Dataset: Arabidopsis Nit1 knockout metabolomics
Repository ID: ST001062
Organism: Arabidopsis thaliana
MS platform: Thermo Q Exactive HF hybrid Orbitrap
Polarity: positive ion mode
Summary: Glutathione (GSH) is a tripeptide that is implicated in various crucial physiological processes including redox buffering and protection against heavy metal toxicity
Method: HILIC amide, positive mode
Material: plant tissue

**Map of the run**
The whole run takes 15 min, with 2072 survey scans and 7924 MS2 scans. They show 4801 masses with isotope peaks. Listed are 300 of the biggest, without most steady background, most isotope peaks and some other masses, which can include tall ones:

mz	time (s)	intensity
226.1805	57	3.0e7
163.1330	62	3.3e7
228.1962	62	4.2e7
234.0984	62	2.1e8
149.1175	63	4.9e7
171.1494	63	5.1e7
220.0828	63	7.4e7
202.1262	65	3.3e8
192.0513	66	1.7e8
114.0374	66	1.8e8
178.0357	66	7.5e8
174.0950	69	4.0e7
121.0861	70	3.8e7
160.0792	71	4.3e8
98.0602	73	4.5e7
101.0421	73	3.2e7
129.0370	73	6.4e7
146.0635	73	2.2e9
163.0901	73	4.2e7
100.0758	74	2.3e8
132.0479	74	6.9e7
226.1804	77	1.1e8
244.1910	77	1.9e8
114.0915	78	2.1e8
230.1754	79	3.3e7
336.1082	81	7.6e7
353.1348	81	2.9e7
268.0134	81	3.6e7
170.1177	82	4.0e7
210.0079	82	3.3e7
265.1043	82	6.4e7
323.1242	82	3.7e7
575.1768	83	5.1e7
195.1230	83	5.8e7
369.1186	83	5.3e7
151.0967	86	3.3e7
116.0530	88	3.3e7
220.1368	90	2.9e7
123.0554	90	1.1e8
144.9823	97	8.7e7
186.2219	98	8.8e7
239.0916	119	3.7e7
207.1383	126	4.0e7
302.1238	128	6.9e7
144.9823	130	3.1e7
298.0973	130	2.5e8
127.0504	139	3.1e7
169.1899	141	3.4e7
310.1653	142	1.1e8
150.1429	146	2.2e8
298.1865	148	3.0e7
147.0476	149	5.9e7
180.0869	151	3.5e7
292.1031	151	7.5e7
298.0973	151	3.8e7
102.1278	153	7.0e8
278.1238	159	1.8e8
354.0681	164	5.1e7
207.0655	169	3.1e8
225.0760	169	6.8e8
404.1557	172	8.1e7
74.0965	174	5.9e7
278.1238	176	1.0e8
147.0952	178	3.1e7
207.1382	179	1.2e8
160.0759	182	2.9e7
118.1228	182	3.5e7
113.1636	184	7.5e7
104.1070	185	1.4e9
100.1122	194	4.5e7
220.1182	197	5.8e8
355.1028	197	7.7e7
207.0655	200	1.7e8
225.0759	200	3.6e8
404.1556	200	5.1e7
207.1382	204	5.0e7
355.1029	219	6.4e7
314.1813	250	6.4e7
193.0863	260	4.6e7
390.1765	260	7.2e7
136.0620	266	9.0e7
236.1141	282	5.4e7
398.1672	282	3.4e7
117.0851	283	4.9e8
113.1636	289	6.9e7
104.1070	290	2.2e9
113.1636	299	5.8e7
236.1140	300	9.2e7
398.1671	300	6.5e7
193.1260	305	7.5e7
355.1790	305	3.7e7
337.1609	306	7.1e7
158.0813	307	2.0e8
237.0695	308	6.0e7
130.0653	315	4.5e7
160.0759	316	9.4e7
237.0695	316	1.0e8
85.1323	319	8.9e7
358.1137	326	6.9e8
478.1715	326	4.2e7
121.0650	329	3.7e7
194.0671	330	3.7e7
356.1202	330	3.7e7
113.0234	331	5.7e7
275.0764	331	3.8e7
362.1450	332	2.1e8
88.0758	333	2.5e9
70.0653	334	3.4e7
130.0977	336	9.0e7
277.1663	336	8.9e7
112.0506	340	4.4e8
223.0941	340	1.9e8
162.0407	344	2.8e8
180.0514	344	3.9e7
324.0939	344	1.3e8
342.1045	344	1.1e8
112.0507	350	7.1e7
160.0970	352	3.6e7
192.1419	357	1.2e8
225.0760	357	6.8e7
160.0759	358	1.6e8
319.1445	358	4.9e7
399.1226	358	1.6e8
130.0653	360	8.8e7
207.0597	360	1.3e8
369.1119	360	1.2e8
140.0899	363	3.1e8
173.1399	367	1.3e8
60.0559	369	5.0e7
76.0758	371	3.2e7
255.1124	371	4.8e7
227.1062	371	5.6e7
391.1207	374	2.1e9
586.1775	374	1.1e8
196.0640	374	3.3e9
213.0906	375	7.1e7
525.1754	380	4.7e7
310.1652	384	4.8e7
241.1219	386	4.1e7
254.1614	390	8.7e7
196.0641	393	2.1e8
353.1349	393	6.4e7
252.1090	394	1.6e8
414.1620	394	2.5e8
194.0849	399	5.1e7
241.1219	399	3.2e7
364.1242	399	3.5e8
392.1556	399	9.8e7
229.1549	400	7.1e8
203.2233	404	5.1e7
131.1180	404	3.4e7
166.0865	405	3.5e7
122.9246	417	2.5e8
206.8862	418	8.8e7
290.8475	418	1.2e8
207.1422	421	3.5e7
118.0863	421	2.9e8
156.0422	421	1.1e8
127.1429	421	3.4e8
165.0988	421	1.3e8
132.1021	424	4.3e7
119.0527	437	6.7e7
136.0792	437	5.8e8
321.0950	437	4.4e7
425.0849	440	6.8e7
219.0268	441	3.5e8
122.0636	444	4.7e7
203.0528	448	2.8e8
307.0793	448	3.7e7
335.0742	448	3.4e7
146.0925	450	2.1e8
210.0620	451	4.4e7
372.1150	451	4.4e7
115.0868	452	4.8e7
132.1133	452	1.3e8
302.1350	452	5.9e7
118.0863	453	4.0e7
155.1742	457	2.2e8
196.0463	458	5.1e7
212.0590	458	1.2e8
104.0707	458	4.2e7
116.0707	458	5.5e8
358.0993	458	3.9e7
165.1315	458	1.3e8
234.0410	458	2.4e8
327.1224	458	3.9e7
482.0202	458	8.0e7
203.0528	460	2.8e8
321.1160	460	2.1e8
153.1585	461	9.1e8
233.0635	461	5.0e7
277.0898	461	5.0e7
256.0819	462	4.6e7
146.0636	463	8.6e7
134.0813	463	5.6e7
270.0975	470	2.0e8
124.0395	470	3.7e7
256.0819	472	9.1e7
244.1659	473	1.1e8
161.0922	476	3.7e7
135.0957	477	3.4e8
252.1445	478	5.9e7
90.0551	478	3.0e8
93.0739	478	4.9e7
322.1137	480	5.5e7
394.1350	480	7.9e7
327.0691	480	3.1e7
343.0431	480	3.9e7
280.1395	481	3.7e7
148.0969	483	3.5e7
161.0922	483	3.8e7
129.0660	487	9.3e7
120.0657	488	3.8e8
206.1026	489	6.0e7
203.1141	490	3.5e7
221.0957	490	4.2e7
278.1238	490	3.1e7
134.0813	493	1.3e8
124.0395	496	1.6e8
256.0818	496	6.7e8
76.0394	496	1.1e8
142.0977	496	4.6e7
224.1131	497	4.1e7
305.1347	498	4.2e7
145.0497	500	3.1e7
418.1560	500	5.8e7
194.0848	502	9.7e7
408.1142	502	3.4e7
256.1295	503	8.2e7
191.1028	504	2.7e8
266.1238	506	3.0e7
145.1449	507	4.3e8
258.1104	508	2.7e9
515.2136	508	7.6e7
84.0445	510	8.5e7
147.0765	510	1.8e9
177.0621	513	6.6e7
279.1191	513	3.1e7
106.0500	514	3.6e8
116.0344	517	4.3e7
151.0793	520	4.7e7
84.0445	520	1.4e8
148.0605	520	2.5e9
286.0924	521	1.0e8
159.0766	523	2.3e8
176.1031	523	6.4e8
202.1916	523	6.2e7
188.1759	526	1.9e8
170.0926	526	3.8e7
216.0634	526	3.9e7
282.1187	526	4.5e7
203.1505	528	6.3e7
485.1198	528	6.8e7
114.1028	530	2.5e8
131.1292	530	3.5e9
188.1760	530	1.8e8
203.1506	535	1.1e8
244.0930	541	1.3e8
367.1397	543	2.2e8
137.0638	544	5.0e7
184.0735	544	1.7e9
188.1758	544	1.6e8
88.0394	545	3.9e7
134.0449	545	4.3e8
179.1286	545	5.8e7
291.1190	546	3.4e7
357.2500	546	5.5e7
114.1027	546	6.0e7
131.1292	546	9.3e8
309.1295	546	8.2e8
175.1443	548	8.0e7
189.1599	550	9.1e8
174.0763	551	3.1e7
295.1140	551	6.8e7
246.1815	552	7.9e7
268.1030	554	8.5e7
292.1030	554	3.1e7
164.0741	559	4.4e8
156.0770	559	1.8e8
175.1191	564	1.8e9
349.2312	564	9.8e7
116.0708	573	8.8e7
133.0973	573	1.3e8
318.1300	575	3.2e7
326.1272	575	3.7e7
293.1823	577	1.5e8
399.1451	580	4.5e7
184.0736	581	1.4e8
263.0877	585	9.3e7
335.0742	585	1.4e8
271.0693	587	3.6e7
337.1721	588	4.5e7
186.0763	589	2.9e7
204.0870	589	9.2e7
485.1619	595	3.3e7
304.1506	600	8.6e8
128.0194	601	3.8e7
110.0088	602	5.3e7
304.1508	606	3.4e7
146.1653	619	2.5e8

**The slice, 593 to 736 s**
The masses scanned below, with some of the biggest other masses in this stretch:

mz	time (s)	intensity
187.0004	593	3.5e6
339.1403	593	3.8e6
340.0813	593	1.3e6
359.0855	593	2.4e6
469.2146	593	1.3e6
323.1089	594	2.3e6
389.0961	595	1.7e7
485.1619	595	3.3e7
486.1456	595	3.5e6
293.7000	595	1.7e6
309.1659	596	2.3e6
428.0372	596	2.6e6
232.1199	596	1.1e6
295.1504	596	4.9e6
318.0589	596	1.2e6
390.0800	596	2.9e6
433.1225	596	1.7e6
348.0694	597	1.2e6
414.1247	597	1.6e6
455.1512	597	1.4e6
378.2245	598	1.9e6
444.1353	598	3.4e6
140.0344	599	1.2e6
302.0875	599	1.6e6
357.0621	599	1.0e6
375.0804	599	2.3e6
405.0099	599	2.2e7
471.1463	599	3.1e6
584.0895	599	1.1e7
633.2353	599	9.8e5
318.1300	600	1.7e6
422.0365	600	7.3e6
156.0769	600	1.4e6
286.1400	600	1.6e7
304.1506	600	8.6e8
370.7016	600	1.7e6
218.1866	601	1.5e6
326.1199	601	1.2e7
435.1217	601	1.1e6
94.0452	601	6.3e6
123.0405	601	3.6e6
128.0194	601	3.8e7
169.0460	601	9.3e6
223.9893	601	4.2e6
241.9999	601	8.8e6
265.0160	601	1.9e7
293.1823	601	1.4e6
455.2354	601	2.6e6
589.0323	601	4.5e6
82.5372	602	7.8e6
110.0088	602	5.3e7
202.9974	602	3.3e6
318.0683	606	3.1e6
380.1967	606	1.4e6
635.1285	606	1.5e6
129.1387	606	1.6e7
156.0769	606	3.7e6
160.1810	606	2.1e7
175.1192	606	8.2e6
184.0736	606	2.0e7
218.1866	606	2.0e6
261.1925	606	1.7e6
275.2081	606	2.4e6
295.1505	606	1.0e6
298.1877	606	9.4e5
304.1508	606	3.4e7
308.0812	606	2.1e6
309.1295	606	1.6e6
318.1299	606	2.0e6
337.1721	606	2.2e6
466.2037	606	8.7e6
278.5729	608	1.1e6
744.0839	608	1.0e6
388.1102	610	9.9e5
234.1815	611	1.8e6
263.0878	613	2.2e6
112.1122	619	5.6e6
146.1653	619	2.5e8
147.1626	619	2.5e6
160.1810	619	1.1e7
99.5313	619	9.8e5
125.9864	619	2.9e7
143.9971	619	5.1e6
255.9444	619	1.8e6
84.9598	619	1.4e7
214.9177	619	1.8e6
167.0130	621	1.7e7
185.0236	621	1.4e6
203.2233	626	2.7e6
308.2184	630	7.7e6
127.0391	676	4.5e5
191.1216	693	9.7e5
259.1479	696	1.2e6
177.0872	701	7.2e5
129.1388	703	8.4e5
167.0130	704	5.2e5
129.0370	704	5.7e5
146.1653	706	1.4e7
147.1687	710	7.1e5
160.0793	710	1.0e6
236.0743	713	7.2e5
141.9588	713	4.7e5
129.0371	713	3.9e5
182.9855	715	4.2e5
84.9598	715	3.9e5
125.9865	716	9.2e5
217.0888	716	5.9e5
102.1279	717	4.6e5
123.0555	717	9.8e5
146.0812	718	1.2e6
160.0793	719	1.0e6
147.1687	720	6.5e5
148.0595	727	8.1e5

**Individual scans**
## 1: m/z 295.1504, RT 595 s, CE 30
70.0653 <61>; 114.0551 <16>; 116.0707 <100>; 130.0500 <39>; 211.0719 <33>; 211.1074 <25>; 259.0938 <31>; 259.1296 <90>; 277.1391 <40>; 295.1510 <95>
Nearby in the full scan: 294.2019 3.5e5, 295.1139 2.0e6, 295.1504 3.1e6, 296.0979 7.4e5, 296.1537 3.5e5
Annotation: Ion C11H23N2O7+, likely [M+H]+ of C11H22N2O7; structure open.
Ranked candidates for C11H22N2O7 [M+H]+:
  NC(CCCNCC(=O)C(O)C(O)C(O)CO)C(=O)O (in silico) (0.11)
  NCCCC(NCC(=O)C(O)C(O)C(O)CO)C(=O)O (0.06)
  not listed (0.83)
Peak formulas, by exact mass:
  295.1510 C11H23N2O7+ precursor
  277.1391 C11H21N2O6+ (H2O lost)
  259.1296 C11H19N2O5+ (2 H2O lost)
  211.1074 C10H15N2O3+
  211.0719 C9H11N2O4+
  130.0500 C5H8NO3+
  116.0707 C5H10NO2+
  114.0551 C5H8NO2+
  70.0653 C4H8N+

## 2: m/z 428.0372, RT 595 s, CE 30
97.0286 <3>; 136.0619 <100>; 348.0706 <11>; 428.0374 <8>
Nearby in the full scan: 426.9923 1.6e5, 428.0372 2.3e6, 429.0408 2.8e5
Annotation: [M+H]+ of C10H15N5O10P2; best candidate, uncertain: Adenosine 5'-diphosphate, Nc1ncnc2c1ncn2C1OC(COP(=O)(O)OP(=O)(O)O)C(O)C1O.
Ranked candidates for C10H15N5O10P2 [M+H]+:
  Adenosine 5'-diphosphate, Nc1ncnc2c1ncn2C1OC(COP(=O)(O)OP(=O)(O)O)C(O)C1O (0.69)
  Adenosine 3',5'-diphosphate, Nc1ncnc2c1ncn2C1OC(COP(=O)(O)O)C(OP(=O)(O)O)C1O (0.05)
  not listed (0.26)
Peak formulas, by exact mass:
  428.0374 C10H16N5O10P2+ precursor
  348.0706 C10H15N5O7P+ (HPO3 lost)
  136.0619 C5H6N5+

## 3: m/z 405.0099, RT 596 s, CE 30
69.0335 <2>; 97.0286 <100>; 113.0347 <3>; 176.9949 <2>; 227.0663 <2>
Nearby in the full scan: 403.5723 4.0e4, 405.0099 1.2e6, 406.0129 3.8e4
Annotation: Putatively Uridine 5'-diphosphate (C9H14N2O12P2, [M+H]+): O=c1nc(O)ccn1C1OC(COP(=O)(O)OP(=O)(O)O)C(O)C1O.
Peak formulas, by exact mass:
  176.9949 C5H6O5P+
  113.0347 C4H5N2O2+
  97.0286 C5H5O2+
  69.0335 C4H5O+

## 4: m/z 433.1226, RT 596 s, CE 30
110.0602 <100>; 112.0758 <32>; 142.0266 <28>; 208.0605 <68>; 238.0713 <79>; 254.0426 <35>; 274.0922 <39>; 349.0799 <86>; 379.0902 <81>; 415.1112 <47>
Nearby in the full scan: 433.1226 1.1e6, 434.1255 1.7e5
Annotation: Level 4: C13H25N2O12P | [M+H]+.
Peak formulas, by exact mass:
  415.1112 C13H24N2O11P+ (H2O lost)
  379.0902 C13H20N2O9P+ (3 H2O lost)
  349.0799 C12H18N2O8P+
  274.0922 C11H16NO7+
  254.0426 C7H13NO7P+
  238.0713 C11H12NO5+
  208.0605 C10H10NO4+
  142.0266 C2H9NO4P+
  112.0758 C6H10NO+
  110.0602 C6H8NO+

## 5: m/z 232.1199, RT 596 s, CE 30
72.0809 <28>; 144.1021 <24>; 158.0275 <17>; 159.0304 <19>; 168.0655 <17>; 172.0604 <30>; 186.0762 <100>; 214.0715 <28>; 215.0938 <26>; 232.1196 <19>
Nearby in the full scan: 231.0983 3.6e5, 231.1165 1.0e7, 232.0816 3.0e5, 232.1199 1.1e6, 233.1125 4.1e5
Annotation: Mass differences fit NH3 to 215.0938. Small ions: 172.0604 C7H10NO4+, 144.1021 C7H14NO2+, 72.0809 C4H10N+. No confident formula. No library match.

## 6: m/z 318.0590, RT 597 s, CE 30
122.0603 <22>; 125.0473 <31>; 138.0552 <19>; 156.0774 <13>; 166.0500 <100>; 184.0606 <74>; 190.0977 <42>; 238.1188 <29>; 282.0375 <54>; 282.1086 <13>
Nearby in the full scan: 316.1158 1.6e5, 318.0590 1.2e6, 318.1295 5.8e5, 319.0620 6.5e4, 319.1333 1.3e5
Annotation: Ion C8H17NO10P+, likely [M+H]+ of C8H16NO10P; structure open.
Peak formulas, by exact mass:
  282.0375 C8H13NO8P+ (2 H2O lost)
  166.0500 C8H8NO3+
  138.0552 C7H8NO2+
  125.0473 C6H7NO2+•
  122.0603 C7H8NO+

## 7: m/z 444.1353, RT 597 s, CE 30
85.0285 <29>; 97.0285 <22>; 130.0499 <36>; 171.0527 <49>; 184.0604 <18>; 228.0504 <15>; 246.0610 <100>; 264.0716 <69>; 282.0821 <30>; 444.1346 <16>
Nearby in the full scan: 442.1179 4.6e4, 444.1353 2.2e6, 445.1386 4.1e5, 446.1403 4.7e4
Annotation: Ion C15H26NO14+, likely [M+H]+ of C15H25NO14; structure open.
Peak formulas, by exact mass:
  444.1346 C15H26NO14+ precursor
  282.0821 C9H16NO9+
  264.0716 C9H14NO8+
  246.0610 C9H12NO7+
  228.0504 C9H10NO6+
  184.0604 C8H10NO4+
  171.0527 C7H9NO4+•
  130.0499 C5H8NO3+
  97.0285 C5H5O2+
  85.0285 C4H5O2+

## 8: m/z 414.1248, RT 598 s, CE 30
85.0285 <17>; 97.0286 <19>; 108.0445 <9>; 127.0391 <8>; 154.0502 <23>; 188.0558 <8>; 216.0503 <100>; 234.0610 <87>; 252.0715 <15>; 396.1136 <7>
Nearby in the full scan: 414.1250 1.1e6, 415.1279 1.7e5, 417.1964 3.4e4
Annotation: Ion C14H24NO13+, likely [M+H]+ of C14H23NO13; structure open.
Ranked candidates for C14H23NO13 [M+H]+:
  O=C(O)CNC(=O)C1OC(O)C(O)C(O)C1OC1OC(CO)C(O)C(O)C1O (in silico) (0.06)
  O=C(O)CNC(=O)C1OC(O)C(OC2OC(CO)C(O)C(O)C2O)C(O)C1O (in silico) (0.05)
  not listed (0.89)
Peak formulas, by exact mass:
  396.1136 C14H22NO12+ (H2O lost)
  252.0715 C8H14NO8+
  234.0610 C8H12NO7+
  216.0503 C8H10NO6+
  188.0558 C7H10NO5+
  154.0502 C7H8NO3+
  127.0391 C6H7O3+
  108.0445 C6H6NO+
  97.0286 C5H5O2+
  85.0285 C4H5O2+

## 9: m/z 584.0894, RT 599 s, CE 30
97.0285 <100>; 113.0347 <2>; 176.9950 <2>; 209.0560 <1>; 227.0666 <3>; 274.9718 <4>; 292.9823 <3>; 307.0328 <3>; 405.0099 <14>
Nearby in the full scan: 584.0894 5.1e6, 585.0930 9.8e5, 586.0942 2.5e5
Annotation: Ion formula C15H28N3O17P2+; adduct and structure open.
Peak formulas, by exact mass:
  405.0099 C9H15N2O12P2+
  97.0285 C5H5O2+

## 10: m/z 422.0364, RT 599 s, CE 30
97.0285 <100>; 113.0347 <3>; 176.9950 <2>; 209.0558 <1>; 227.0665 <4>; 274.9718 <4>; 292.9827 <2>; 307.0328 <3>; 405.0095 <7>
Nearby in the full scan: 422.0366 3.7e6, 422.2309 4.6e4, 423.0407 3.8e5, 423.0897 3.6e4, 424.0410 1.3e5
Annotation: Comes out with scan 3, and together they fit one molecule, C9H14N2O12P2, as [M+H]+ there and [M+NH4]+ here. [M+NH4]+ of Uridine 5'-diphosphate (C9H14N2O12P2); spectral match. O=c1nc(O)ccn1C1OC(COP(=O)(O)OP(=O)(O)O)C(O)C1O.
Peak formulas, by exact mass:
  405.0095 C9H15N2O12P2+ (NH3 lost)
  274.9718 C5H9O9P2+
  227.0665 C9H11N2O5+
  176.9950 C5H6O5P+
  97.0285 C5H5O2+

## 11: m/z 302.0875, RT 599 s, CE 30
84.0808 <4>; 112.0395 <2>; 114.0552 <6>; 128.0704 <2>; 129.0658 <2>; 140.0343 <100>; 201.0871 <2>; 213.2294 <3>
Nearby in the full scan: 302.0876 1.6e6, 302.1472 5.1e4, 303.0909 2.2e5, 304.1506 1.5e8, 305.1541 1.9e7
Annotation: Ion formula C12H16NO8+; adduct and structure open.
Peak formulas, by exact mass:
  140.0343 C6H6NO3+
  114.0552 C5H8NO2+
  84.0808 C5H10N+

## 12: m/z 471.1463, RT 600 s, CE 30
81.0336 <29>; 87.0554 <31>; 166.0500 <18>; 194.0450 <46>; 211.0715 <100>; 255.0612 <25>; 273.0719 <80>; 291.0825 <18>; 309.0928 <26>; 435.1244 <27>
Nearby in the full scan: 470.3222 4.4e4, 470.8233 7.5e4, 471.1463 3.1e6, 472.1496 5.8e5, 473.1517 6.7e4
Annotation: Ion C16H27N2O14+, likely [M+H]+ of C16H26N2O14; structure open.
Peak formulas, by exact mass:
  435.1244 C16H23N2O12+ (2 H2O lost)
  309.0928 C10H17N2O9+
  291.0825 C10H15N2O8+
  273.0719 C10H13N2O7+
  255.0612 C10H11N2O6+
  211.0715 C9H11N2O4+
  194.0450 C9H8NO4+
  166.0500 C8H8NO3+
  87.0554 C3H7N2O+
  81.0336 C5H5O+

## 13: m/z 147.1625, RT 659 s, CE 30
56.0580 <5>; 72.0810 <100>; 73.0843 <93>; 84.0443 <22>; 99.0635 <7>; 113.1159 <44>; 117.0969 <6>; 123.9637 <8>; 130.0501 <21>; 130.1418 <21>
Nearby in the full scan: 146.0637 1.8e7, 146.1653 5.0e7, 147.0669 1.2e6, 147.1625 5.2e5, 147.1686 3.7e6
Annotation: Small ions: 72.0810 C4H10N+. No confident formula. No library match. The spectrum may be mixed.

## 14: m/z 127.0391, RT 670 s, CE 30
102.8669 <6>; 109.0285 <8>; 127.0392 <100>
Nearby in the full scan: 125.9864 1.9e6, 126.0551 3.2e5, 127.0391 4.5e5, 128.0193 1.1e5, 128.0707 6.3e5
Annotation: Ion formula probably C6H7O3+. This scan alone may not settle the call.
Peak formulas, by exact mass:
  127.0392 C6H7O3+ precursor
  109.0285 C6H5O2+ (H2O lost)

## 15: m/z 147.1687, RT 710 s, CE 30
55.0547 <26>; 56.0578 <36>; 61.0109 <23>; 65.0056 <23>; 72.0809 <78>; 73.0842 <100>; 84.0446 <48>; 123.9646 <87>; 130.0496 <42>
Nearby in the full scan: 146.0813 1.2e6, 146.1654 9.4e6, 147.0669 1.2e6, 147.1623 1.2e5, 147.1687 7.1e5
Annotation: Ion formula C7H20N3+; adduct and structure open. The selected precursor is its M+1 isotope peak. The spectrum may be mixed.

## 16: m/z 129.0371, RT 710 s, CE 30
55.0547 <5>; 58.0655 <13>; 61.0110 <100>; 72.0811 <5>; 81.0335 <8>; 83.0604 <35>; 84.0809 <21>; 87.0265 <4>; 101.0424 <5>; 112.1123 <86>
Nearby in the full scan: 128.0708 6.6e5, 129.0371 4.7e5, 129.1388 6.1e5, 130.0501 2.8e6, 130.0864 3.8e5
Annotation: Small ions: 83.0604 C4H7N2+, 81.0335 C5H5O+. No confident formula. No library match. The spectrum may be mixed.

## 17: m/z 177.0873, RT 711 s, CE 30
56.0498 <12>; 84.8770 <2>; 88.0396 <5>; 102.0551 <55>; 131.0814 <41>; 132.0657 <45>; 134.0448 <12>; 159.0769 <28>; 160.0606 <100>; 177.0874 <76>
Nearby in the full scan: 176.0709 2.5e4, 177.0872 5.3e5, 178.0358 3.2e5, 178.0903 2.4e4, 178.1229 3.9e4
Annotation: [M+H]+ of C6H12N2O4, probably 2-[2-aminoethyl(carboxymethyl)amino]acetic acid, NCCN(CC(=O)O)CC(=O)O. Likely class: Carboxylic acids and derivatives.
Ranked candidates for C6H12N2O4 [M+H]+:
  2-[2-aminoethyl(carboxymethyl)amino]acetic acid, NCCN(CC(=O)O)CC(=O)O (0.71)
  Ethylenediaminediacetic acid, O=C(O)CNCCNCC(=O)O (0.04)
  not listed (0.25)
Peak formulas, by exact mass:
  177.0874 C6H13N2O4+ precursor
  160.0606 C6H10NO4+ (NH3 lost)
  159.0769 C6H11N2O3+ (H2O lost)
  134.0448 C4H8NO4+ (C2H5N lost)
  132.0657 C5H10NO3+ (CH3NO lost)
  131.0814 C5H11N2O2+ (CH2O2 lost)
  102.0551 C4H8NO2+ (C2H5NO2 lost)
  88.0396 C3H6NO2+ (C3H7NO2 lost)
  56.0498 C3H6N+

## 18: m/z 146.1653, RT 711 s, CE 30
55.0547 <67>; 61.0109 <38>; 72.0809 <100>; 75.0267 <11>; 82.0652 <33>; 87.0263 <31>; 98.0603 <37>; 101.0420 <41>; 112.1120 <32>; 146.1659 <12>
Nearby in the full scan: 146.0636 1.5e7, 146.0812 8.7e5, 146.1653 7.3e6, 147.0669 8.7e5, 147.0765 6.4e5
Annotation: [M+H]+ of C7H19N3; best candidate, uncertain: spermidine, NCCCCNCCCN. The spectrum may be mixed.

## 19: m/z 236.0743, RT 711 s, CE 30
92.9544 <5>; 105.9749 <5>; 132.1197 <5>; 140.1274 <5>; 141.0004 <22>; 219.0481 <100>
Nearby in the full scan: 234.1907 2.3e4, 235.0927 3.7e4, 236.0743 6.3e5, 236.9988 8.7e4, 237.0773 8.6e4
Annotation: Ion formula probably C12H14NO2S+.
Peak formulas, by exact mass:
  219.0481 C12H11O2S+ (NH3 lost)
  141.0004 C6H5O2S+ (C6H9N lost)

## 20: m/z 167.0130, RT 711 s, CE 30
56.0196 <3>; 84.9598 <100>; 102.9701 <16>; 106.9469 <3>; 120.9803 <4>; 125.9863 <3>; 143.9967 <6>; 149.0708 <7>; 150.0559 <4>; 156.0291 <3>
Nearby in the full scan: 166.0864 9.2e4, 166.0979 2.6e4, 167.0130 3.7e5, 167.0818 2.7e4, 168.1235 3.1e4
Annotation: Likely inorganic or metal-containing ion.

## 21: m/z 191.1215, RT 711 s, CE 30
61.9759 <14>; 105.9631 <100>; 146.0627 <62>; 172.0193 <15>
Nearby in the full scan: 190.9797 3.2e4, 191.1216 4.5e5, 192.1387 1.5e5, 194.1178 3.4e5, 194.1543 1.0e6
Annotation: Likely inorganic or metal-containing ion. This scan alone may not settle the call.

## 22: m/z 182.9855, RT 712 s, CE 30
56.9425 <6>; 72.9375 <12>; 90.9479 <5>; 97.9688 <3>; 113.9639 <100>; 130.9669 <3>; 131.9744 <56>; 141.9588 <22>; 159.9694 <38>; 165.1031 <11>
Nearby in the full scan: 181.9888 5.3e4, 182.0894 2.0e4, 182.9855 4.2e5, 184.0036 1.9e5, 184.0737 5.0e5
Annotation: Likely inorganic or metal-containing ion.

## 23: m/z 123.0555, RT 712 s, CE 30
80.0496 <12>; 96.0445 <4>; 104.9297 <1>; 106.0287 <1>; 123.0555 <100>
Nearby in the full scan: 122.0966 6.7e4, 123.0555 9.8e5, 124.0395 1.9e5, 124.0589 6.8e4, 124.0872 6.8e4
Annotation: [M+H]+ of C6H6N2O, probably Nicotinamide, NC(=O)c1cccnc1. Likely class: Pyridines and derivatives.
Ranked candidates for C6H6N2O [M+H]+:
  Nicotinamide, NC(=O)c1cccnc1 (0.75)
  not listed (0.25)
Peak formulas, by exact mass:
  123.0555 C6H7N2O+ precursor
  106.0287 C6H4NO+ (NH3 lost)
  96.0445 C5H6NO+ (HCN lost)
  80.0496 C5H6N+ (HNCO lost)

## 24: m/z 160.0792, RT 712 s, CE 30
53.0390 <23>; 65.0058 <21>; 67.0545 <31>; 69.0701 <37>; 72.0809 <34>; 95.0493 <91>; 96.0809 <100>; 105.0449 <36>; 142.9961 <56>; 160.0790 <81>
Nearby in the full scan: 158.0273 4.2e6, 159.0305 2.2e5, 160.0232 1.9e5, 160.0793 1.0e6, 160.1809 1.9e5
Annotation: [M+H]+ of C7H13NOS; best candidate, uncertain: 6-methylsulfinylhexanenitrile, C[S+]([O-])CCCCCC#N.
Ranked candidates for C7H13NOS [M+H]+:
  6-methylsulfinylhexanenitrile, C[S+]([O-])CCCCCC#N (0.51)
  6-(methylthio)hexanenitrile oxide, CSCCCCCC#[N+][O-] (0.07)
  not listed (0.42)
Peak formulas, by exact mass:
  160.0790 C7H14NOS+ precursor
  96.0809 C6H10N+ (CH4OS lost)
  95.0493 C6H7O+
  72.0809 C4H10N+ (C3H4OS lost)
  69.0701 C5H9+ (C2H5NOS lost)
  67.0545 C5H7+ (C2H7NOS lost)
  65.0058 CH5OS+ (C6H9N lost)
  53.0390 C4H5+

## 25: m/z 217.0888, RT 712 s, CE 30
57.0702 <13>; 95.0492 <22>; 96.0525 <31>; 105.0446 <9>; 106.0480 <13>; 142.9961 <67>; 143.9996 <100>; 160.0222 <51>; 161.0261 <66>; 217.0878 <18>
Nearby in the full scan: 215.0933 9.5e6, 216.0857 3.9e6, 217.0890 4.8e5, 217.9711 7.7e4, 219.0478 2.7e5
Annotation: Reads as magnesium adduct ion (MgC4H16N3O4Na+).

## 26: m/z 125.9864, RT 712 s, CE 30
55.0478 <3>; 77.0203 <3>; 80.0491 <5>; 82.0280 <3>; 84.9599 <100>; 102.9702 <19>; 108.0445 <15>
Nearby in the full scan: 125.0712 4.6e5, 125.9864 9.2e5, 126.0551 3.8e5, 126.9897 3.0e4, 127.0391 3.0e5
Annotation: Reads as calcium adduct ion (CaC3H4NO2+).

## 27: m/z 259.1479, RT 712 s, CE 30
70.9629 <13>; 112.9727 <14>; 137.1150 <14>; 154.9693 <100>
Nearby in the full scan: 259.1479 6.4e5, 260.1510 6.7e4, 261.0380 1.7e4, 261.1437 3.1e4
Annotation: Likely inorganic or metal-containing ion. This scan alone may not settle the call.

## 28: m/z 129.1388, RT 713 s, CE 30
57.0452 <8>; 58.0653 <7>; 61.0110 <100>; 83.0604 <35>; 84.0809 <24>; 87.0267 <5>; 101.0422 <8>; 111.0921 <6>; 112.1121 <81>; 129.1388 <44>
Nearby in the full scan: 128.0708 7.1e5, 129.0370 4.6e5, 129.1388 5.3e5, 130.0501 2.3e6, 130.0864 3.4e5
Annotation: Ion formula C7H17N2+; adduct and structure open. This scan alone may not settle the call. The spectrum may be mixed.

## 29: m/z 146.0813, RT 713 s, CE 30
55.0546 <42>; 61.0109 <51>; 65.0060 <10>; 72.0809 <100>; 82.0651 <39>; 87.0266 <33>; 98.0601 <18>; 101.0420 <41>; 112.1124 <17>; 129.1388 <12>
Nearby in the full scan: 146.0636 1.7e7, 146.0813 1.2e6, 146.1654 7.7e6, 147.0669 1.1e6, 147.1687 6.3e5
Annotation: Ion C6H12NO3+, likely [M+H]+ of C6H11NO3; structure open. Likely class: Carboxylic acids and derivatives. The spectrum may be mixed.
Ranked candidates for C6H11NO3 [M+H]+:
  2-formamido-3-methylbutanoic acid, CC(C)C(NC=O)C(=O)O (0.07)
  3-amino-4-methyl-2-oxopentanoic acid, CC(C)C(N)C(=O)C(=O)O (0.05)
  N-Isobutyrylglycine, CC(C)C(=O)NCC(=O)O (0.04)
  not listed (0.84)
Peak formulas, by exact mass:
  98.0601 C5H8NO+ (CH4O2 lost)
  82.0651 C5H8N+ (CH2O2 + H2O lost)
  72.0809 C4H10N+ (C2H2O3 lost)
  55.0546 C4H7+ (C2H5NO3 lost)

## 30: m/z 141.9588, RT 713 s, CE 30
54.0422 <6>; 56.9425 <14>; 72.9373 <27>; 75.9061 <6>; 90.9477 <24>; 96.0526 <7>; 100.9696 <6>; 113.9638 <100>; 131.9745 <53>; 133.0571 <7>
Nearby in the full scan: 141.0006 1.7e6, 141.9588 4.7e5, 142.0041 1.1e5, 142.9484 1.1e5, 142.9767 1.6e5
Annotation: Likely inorganic or metal-containing ion.

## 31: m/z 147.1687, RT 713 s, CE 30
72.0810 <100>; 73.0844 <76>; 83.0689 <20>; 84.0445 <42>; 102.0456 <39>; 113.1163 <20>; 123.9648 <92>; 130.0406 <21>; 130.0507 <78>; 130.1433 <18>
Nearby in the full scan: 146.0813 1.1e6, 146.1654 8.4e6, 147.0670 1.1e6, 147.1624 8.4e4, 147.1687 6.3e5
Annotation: Ion formula C7H20N3+; adduct and structure open. The selected precursor is its M+1 isotope peak. The spectrum may be mixed.

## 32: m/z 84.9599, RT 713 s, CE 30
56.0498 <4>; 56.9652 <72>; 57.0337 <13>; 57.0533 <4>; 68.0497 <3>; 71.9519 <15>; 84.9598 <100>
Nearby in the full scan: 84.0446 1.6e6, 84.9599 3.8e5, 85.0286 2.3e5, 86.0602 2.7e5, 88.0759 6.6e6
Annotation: Likely inorganic or metal-containing ion.

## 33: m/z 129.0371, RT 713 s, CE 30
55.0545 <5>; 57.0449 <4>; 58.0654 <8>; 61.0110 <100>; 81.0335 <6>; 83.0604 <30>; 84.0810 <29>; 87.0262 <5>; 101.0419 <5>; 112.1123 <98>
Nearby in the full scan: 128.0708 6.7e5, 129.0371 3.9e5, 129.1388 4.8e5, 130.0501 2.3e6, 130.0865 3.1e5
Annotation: Small ions: 83.0604 C4H7N2+, 81.0335 C5H5O+, 55.0545 C4H7+. No confident formula. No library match. The spectrum may be mixed.

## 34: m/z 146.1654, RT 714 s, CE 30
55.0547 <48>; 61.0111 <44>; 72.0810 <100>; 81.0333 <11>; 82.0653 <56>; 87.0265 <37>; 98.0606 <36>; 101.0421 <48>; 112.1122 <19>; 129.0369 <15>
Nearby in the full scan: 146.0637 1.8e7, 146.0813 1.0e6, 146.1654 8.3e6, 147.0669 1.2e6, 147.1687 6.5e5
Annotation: [M+H]+ of C7H19N3; best candidate, uncertain: spermidine, NCCCCNCCCN. Some main peaks are unassigned, so the spectrum may be mixed. The spectrum may be mixed.

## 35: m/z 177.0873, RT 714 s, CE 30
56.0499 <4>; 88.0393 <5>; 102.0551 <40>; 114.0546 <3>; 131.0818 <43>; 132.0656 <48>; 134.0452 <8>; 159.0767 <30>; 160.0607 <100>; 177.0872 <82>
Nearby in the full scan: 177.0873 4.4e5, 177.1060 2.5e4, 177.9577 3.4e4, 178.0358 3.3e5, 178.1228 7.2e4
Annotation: [M+H]+ of C6H12N2O4, probably 2-[2-aminoethyl(carboxymethyl)amino]acetic acid, NCCN(CC(=O)O)CC(=O)O. Likely class: Carboxylic acids and derivatives.
Ranked candidates for C6H12N2O4 [M+H]+:
  2-[2-aminoethyl(carboxymethyl)amino]acetic acid, NCCN(CC(=O)O)CC(=O)O (0.71)
  Ethylenediaminediacetic acid, O=C(O)CNCCNCC(=O)O (0.04)
  not listed (0.25)
Peak formulas, by exact mass:
  177.0872 C6H13N2O4+ precursor
  160.0607 C6H10NO4+ (NH3 lost)
  159.0767 C6H11N2O3+ (H2O lost)
  134.0452 C4H8NO4+ (C2H5N lost)
  132.0656 C5H10NO3+ (CH3NO lost)
  131.0818 C5H11N2O2+ (CH2O2 lost)
  102.0551 C4H8NO2+ (C2H5NO2 lost)
  88.0393 C3H6NO2+ (C3H7NO2 lost)
  56.0499 C3H6N+

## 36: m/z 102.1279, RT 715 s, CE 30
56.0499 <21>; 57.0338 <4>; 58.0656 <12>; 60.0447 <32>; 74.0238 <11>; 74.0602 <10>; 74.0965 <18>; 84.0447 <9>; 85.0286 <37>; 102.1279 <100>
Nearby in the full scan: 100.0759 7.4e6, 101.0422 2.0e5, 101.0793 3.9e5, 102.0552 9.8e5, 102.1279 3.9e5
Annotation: Ion formula C6H16N+; adduct and structure open. The spectrum may be mixed.

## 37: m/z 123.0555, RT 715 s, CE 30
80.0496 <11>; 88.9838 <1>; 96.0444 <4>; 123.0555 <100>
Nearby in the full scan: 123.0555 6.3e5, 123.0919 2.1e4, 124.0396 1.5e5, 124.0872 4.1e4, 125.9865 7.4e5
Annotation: Tentatively Nicotinamide, NC(=O)c1cccnc1 or a related isomer (C6H6N2O, [M+H]+).
Ranked candidates for C6H6N2O [M+H]+:
  Nicotinamide, NC(=O)c1cccnc1 (0.48)
  Isonicotinamide, NC(=O)c1ccncc1 (0.22)
  not listed (0.30)
Peak formulas, by exact mass:
  123.0555 C6H7N2O+ precursor
  96.0444 C5H6NO+ (HCN lost)
  80.0496 C5H6N+ (HNCO lost)

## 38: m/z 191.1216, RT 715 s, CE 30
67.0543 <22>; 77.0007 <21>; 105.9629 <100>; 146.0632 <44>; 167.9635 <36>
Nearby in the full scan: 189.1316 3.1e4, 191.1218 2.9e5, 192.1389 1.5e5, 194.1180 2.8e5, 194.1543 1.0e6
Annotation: Likely inorganic or metal-containing ion. This scan alone may not settle the call.

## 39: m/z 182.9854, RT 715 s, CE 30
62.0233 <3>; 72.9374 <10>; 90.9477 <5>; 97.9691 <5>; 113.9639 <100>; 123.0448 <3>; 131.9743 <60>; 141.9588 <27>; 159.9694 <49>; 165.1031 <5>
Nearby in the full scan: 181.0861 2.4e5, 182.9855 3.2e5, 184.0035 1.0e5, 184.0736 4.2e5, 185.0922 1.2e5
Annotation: Likely inorganic or metal-containing ion.

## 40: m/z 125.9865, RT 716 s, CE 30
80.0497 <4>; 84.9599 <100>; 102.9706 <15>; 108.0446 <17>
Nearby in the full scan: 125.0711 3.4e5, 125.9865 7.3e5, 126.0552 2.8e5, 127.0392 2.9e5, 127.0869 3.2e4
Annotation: Reads as calcium adduct ion (CaC3H4NO2+).

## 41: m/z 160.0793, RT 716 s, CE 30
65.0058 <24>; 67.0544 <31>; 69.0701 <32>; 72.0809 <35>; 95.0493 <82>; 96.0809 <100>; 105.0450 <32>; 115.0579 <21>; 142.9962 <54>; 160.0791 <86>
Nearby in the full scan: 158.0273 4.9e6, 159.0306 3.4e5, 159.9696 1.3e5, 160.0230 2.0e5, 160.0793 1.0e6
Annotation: [M+H]+ of C7H13NOS; best candidate, uncertain: 6-methylsulfinylhexanenitrile, C[S+]([O-])CCCCCC#N.
Ranked candidates for C7H13NOS [M+H]+:
  6-methylsulfinylhexanenitrile, C[S+]([O-])CCCCCC#N (0.51)
  6-(methylthio)hexanenitrile oxide, CSCCCCCC#[N+][O-] (0.07)
  not listed (0.42)
Peak formulas, by exact mass:
  160.0791 C7H14NOS+ precursor
  115.0579 C6H11S+ (CH3NO lost)
  96.0809 C6H10N+ (CH4OS lost)
  95.0493 C6H7O+
  72.0809 C4H10N+ (C3H4OS lost)
  69.0701 C5H9+ (C2H5NOS lost)
  67.0544 C5H7+ (C2H7NOS lost)
  65.0058 CH5OS+ (C6H9N lost)

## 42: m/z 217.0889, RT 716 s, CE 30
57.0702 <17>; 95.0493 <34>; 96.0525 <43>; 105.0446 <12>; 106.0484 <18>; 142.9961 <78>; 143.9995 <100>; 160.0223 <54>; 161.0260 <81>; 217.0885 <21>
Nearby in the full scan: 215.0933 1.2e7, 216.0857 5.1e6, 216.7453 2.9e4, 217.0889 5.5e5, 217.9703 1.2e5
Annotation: Reads as magnesium adduct ion (MgC4H16N3O4Na+).

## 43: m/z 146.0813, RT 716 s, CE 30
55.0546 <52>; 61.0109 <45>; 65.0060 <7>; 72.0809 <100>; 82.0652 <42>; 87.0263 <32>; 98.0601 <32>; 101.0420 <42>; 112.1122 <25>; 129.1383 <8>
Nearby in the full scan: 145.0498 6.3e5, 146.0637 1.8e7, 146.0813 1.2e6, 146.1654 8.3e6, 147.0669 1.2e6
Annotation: Ion C6H12NO3+, likely [M+H]+ of C6H11NO3; structure open. The spectrum may be mixed.
Ranked candidates for C6H11NO3 [M+H]+:
  2-formamido-3-methylbutanoic acid, CC(C)C(NC=O)C(=O)O (0.07)
  3-amino-4-methyl-2-oxopentanoic acid, CC(C)C(N)C(=O)C(=O)O (0.05)
  N-Isobutyrylglycine, CC(C)C(=O)NCC(=O)O (0.04)
  not listed (0.84)
Peak formulas, by exact mass:
  98.0601 C5H8NO+ (CH4O2 lost)
  82.0652 C5H8N+ (CH2O2 + H2O lost)
  72.0809 C4H10N+ (C2H2O3 lost)
  55.0546 C4H7+ (C2H5NO3 lost)

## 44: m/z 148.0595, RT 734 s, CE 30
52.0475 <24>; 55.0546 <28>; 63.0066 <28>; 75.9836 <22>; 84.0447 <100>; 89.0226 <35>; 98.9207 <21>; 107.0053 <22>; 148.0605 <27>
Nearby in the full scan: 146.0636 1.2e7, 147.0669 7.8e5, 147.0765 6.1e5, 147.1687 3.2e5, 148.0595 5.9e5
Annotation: Small ions: 84.0447 C4H6NO+. No confident formula. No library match.

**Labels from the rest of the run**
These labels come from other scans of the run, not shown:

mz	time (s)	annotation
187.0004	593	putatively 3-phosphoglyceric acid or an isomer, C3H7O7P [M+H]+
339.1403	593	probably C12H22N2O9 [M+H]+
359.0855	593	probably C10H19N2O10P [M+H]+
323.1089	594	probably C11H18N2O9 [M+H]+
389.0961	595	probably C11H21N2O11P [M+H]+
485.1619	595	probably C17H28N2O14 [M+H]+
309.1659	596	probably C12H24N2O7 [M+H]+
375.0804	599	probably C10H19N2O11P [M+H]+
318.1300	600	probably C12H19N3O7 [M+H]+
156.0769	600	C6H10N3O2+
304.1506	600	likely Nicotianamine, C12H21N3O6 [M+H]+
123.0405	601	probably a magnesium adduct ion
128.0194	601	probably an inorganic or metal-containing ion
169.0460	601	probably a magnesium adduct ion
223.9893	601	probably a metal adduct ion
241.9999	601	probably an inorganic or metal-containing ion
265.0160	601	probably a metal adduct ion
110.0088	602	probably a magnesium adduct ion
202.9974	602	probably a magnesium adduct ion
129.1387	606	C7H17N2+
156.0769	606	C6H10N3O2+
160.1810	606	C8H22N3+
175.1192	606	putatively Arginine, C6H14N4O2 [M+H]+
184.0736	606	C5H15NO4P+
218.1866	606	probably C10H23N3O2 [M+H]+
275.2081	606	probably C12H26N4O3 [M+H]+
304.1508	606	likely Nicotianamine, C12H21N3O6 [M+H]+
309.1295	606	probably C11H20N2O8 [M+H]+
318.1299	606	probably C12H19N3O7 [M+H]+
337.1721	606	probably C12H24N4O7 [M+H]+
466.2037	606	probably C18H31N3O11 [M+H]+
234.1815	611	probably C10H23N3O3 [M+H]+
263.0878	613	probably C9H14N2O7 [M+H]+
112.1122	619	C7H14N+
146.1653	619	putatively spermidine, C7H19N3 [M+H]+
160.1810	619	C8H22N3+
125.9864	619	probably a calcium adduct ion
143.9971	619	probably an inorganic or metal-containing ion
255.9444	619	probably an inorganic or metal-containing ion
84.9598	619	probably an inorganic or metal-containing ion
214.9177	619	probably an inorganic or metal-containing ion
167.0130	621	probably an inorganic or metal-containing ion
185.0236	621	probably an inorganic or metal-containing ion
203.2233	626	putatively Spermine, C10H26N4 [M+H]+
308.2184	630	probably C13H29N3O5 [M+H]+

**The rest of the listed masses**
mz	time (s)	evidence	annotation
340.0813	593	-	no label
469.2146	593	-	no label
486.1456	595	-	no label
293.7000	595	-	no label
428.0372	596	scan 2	tentatively Adenosine 5'-diphosphate, C10H15N5O10P2 [M+H]+
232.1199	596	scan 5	no label
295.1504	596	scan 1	probably C11H22N2O7 [M+H]+
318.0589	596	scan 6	probably C8H16NO10P [M+H]+
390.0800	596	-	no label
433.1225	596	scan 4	probably C13H25N2O12P [M+H]+
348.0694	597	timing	probably an in-source fragment of the molecule that gives 428.0372 (tentatively Adenosine 5'-diphosphate)
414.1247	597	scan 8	probably C14H23NO13 [M+H]+
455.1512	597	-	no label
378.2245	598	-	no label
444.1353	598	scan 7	probably C15H25NO14 [M+H]+
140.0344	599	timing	probably an in-source fragment of the molecule that gives 302.0875 (C12H16NO8+)
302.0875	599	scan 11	C12H16NO8+
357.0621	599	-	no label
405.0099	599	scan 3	putatively Uridine 5'-diphosphate, C9H14N2O12P2 [M+H]+
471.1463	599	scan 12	probably C16H26N2O14 [M+H]+
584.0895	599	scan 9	C15H28N3O17P2+
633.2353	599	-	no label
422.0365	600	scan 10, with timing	probably [M+NH4]+ of the molecule that gives 405.0099 (putatively Uridine 5'-diphosphate)
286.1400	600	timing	probably [M+H-H2O]+ of the molecule that gives 304.1506 (likely Nicotianamine)
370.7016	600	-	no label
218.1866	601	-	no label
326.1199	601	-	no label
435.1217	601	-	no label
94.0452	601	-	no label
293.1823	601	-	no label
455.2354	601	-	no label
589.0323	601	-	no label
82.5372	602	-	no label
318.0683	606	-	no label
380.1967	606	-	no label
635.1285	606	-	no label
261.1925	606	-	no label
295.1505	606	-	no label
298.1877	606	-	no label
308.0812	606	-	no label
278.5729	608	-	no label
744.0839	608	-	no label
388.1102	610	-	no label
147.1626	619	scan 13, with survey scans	probably an isotope peak of 146.1653
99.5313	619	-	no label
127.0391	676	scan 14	tentatively C6H7O3+
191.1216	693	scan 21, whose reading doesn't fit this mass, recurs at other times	no label (perhaps background, or a peak's tail)
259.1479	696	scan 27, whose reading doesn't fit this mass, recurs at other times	no label (perhaps background, or a peak's tail)
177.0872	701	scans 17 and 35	likely 2-[2-aminoethyl(carboxymethyl)amino]acetic acid, C6H12N2O4 [M+H]+, usually a lab contaminant
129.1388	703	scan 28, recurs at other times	probably C7H17N2+ (the spectrum may be mixed) (perhaps background, or a peak's tail)
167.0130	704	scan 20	probably an inorganic or metal-containing ion
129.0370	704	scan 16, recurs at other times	no label (perhaps background, or a peak's tail)
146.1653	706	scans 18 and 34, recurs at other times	tentatively spermidine, C7H19N3 [M+H]+ (the spectrum may be mixed) (perhaps background, or a peak's tail)
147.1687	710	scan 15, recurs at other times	perhaps an isotope peak of C7H20N3+ (perhaps background, or a peak's tail)
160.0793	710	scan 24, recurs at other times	tentatively 6-methylsulfinylhexanenitrile, C7H13NOS [M+H]+ (perhaps background, or a peak's tail)
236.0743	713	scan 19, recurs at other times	tentatively C12H14NO2S+ (perhaps background, or a peak's tail)
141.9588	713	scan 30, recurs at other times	probably an inorganic or metal-containing ion (perhaps background, or a peak's tail)
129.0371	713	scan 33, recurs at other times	no label (perhaps background, or a peak's tail)
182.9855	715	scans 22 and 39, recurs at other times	probably an inorganic or metal-containing ion (perhaps background, or a peak's tail)
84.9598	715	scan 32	probably an inorganic or metal-containing ion
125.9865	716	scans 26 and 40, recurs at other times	probably a calcium adduct ion (perhaps background, or a peak's tail)
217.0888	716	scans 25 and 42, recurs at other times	probably a magnesium adduct ion (perhaps background, or a peak's tail)
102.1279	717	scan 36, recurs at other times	probably C6H16N+ (the spectrum may be mixed) (perhaps background, or a peak's tail)
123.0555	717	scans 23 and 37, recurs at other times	likely Nicotinamide, C6H6N2O [M+H]+ (perhaps background, or a peak's tail)
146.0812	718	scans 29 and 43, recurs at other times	probably C6H11NO3 [M+H]+ (the spectrum may be mixed) (perhaps background, or a peak's tail)
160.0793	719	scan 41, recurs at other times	tentatively 6-methylsulfinylhexanenitrile, C7H13NOS [M+H]+ (perhaps background, or a peak's tail)
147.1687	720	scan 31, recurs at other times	perhaps an isotope peak of C7H20N3+ (perhaps background, or a peak's tail)
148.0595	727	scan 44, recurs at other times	no label (perhaps background, or a peak's tail)

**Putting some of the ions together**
- At 596 s, 2 masses probably come from one molecule, tentatively Adenosine 5'-diphosphate (C10H15N5O10P2): 428.0372 [M+H]+ and 348.0694 fragment.
- At 599 s, 2 masses probably come from one molecule, putatively Uridine 5'-diphosphate (C9H14N2O12P2): 405.0099 [M+H]+ and 422.0365 [M+NH4]+.
- At 600 s, 2 masses probably come from one molecule, likely Nicotianamine (C12H21N3O6): 304.1506 [M+H]+ and 286.1400 [M+H-H2O]+.